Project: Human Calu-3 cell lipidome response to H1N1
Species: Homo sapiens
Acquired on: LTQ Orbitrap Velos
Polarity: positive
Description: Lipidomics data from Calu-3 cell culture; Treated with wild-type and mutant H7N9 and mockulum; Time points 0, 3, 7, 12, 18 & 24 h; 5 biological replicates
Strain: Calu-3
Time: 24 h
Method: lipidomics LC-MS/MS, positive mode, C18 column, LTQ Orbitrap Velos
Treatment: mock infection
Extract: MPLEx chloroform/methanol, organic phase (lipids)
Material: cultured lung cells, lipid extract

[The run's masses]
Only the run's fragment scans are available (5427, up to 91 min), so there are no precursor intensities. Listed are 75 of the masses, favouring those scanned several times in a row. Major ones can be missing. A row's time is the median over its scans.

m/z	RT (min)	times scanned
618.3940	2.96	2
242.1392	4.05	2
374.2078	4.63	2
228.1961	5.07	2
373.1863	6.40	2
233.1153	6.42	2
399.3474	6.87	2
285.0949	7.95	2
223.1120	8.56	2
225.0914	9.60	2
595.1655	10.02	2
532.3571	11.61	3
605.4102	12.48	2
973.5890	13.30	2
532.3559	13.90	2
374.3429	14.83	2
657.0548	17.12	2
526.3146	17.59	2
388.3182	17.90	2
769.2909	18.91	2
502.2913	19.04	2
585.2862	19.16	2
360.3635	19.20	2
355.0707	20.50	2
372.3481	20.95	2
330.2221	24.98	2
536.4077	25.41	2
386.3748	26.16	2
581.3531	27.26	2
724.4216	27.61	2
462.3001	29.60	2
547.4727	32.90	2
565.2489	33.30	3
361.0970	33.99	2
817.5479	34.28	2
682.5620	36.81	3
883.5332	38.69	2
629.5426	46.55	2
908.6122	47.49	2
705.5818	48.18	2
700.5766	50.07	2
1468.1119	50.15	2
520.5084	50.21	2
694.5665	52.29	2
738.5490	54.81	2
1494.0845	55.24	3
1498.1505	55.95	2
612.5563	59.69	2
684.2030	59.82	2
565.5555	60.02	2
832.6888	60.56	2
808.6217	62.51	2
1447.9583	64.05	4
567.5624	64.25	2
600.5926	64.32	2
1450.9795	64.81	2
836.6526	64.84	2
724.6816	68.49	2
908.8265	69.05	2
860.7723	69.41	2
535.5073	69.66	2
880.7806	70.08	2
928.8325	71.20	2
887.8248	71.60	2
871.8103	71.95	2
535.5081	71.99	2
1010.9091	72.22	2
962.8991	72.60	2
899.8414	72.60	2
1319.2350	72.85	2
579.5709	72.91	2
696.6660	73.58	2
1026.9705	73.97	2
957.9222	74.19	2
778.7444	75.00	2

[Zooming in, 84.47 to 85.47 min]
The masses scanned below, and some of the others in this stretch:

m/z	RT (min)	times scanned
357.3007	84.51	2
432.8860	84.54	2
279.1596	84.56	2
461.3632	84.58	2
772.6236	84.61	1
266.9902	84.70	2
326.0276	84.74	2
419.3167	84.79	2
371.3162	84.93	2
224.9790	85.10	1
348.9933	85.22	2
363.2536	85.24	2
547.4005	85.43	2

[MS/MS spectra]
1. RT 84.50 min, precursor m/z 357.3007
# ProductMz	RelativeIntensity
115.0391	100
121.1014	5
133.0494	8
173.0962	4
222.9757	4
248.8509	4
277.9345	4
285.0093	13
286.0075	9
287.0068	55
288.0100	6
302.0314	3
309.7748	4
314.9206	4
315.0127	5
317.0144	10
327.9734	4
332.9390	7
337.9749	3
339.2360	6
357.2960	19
Likely formula C21H40O4 ([M+H]+, ion C21H41O4+). Estimated probability 0.80.
Candidates for C21H40O4 [M+H]+, with the chance of each: 0.13 5-hexadecoxy-5-oxopentanoic acid, CCCCCCCCCCCCCCCCOC(=O)CCCC(=O)O | 0.07 bis(2-ethylhexyl) pentanedioate, CCCCC(CC)COC(=O)CCCC(=O)OCC(CC)CCCC | 0.80 other
Peak formulas, by exact mass: 115.0391 = C5H7O3+ | 121.1014 = C9H13+ | 133.0494 = C5H9O4+ | 357.2960 = C21H41O4+ (precursor)

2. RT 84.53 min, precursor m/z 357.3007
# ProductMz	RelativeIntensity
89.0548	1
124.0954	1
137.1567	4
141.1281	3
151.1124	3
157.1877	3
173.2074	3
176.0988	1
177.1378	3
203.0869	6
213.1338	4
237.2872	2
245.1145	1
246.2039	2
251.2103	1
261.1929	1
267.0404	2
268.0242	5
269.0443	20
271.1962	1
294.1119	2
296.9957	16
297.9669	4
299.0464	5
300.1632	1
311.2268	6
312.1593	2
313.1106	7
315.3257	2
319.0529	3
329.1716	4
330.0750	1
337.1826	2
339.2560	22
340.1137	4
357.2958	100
Low-mass fragments fit 151.1124 C10H15O+, 141.1281 C9H17O+.

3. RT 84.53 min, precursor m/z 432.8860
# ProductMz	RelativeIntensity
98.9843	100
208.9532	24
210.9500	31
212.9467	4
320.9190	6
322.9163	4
Likely inorganic or metal-containing ion. Estimated probability 0.80.

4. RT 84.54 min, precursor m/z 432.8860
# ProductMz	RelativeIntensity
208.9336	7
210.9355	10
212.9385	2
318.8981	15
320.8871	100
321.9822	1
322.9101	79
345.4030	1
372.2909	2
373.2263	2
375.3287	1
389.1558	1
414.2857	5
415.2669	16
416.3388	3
Likely inorganic or metal-containing ion. A better scan would help confirm this. Estimated probability 0.78.

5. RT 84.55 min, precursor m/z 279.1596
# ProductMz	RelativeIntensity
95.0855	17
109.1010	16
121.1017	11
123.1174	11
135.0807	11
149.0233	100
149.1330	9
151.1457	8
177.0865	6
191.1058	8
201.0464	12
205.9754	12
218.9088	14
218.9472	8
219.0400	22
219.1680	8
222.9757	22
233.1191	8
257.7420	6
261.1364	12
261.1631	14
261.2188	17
Likely formula C16H22O4 ([M+H]+, ion C16H23O4+). Estimated probability 0.84.
Peak formulas, by exact mass: 95.0855 = C7H11+ | 109.1010 = C8H13+ | 121.1017 = C9H13+ | 123.1174 = C9H15+ | 135.0807 = C9H11O+ | 149.0233 = C8H5O3+ | 149.1330 = C11H17+ | 191.1058 = C12H15O2+

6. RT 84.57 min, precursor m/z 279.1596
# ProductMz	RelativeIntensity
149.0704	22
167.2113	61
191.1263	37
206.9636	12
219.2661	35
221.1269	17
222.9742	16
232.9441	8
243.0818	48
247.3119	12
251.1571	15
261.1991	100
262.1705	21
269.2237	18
Ion formula C16H23O4+; adduct and structure open. A better scan would help confirm this.

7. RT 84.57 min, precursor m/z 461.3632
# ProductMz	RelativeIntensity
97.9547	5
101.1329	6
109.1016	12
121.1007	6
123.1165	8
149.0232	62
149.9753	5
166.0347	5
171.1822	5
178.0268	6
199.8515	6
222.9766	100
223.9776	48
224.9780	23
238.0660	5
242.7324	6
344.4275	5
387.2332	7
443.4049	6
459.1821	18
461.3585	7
Low-mass fragments fit 123.1165 C9H15+, 121.1007 C9H13+, 109.1016 C8H13+, 101.1329 C7H17+.

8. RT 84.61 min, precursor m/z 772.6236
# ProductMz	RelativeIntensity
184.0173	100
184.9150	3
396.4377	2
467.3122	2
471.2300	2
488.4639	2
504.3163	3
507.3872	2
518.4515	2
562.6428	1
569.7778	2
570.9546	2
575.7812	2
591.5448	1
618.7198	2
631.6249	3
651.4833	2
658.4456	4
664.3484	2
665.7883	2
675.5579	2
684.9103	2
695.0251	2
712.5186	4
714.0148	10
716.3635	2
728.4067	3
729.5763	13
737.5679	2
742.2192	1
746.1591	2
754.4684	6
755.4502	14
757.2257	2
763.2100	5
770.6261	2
Best ion formula, uncertain: C44H87NO7P+. A better scan would help confirm this.

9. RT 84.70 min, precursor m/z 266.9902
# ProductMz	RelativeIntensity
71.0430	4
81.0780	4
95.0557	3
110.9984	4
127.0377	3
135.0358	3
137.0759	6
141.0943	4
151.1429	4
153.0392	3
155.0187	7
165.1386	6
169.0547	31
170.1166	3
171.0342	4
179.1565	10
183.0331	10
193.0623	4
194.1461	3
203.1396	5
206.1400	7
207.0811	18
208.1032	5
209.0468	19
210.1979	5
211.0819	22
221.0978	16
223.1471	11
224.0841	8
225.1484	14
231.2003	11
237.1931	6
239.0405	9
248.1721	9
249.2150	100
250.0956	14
Likely inorganic or metal-containing ion. A better scan would help confirm this. Estimated probability 0.78.

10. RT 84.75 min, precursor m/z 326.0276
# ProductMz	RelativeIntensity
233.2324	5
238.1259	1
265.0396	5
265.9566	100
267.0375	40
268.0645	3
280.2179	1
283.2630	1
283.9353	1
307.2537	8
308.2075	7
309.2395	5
Likely inorganic or metal-containing ion. A better scan would help confirm this. Estimated probability 0.78.

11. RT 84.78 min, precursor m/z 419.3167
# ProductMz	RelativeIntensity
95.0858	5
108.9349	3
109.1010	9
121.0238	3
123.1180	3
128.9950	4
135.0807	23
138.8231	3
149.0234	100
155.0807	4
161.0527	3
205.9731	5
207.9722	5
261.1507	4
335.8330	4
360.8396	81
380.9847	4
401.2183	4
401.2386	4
Likely formula C26H42O4 ([M+H]+, ion C26H43O4+). Estimated probability 0.84.
Peak formulas, by exact mass: 95.0858 = C7H11+ | 109.1010 = C8H13+ | 135.0807 = C9H11O+ | 149.0234 = C8H5O3+

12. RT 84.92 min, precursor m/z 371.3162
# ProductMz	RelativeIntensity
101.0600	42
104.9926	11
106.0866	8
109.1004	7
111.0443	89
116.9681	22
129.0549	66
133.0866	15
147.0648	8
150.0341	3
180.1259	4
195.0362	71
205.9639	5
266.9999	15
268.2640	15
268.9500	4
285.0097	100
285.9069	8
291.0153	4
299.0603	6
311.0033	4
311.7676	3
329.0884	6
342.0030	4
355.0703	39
Ion formula C22H43O4+; adduct and structure open.

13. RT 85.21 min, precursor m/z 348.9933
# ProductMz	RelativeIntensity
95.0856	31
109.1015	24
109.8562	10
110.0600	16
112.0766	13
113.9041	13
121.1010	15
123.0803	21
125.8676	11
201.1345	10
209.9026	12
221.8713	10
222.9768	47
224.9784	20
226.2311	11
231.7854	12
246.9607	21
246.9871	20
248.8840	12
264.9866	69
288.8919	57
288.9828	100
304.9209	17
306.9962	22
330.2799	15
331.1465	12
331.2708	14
Likely inorganic or metal-containing ion. Estimated probability 0.80.

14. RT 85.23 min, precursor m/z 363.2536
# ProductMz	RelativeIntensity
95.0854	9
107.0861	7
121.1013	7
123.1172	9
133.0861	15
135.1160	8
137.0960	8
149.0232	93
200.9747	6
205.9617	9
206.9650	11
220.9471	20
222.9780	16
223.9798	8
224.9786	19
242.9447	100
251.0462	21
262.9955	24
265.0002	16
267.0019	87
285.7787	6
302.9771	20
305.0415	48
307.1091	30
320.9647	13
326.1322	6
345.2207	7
Best ion formula, uncertain: C22H35O4+. Much of the strong signal is not assigned to this ion.

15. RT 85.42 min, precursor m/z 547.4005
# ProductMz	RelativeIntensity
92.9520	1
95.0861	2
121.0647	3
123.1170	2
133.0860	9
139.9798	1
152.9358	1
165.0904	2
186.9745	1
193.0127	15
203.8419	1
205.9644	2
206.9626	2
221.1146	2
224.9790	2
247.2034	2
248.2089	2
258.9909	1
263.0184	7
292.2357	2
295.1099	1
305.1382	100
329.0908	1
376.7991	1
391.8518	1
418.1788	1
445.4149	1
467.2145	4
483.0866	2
Likely formula C33H54O6 ([M+H]+, ion C33H55O6+). Estimated probability 0.96. Likely class: Benzene and substituted derivatives.
Candidates for C33H54O6 [M+H]+, with the chance of each: 0.25 Tris(2-ethylhexyl)trimellitate, CCCCC(CC)COC(=O)c1ccc(C(=O)OCC(CC)CCCC)c(C(=O)OCC(CC)CCCC)c1 | 0.19 trioctyl benzene-1,2,4-tricarboxylate, CCCCCCCCOC(=O)c1ccc(C(=O)OCCCCCCCC)c(C(=O)OCCCCCCCC)c1 | 0.05 tris(6-methylheptyl) benzene-1,2,4-tricarboxylate, CC(C)CCCCCOC(=O)c1ccc(C(=O)OCCCCCC(C)C)c(C(=O)OCCCCCC(C)C)c1 | 0.51 other
Peak formulas, by exact mass: 193.0127 = C9H5O5+ | 305.1382 = C17H21O5+

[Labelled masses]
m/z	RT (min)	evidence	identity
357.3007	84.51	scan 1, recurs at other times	probably C21H40O4 [M+H]+ (perhaps background, or a peak's tail)
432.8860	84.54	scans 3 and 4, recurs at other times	probably an inorganic or metal-containing ion (perhaps background, or a peak's tail)
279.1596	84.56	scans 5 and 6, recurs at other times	probably C16H22O4 [M+H]+ (perhaps background, or a peak's tail)
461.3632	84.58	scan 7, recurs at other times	unknown (perhaps background, or a peak's tail)
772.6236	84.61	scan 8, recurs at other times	tentatively C44H87NO7P+ (perhaps background, or a peak's tail)
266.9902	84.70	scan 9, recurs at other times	probably an inorganic or metal-containing ion (perhaps background, or a peak's tail)
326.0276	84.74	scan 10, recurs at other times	probably an inorganic or metal-containing ion (perhaps background, or a peak's tail)
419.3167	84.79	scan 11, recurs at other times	probably C26H42O4 [M+H]+ (perhaps background, or a peak's tail)
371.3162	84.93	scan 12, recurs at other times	probably C22H43O4+ (perhaps background, or a peak's tail)
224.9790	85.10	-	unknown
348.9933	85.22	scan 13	probably an inorganic or metal-containing ion
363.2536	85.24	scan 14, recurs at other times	tentatively C22H35O4+ (the spectrum may be mixed) (perhaps background, or a peak's tail)
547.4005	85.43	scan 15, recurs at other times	probably C33H54O6 [M+H]+ (perhaps background, or a peak's tail)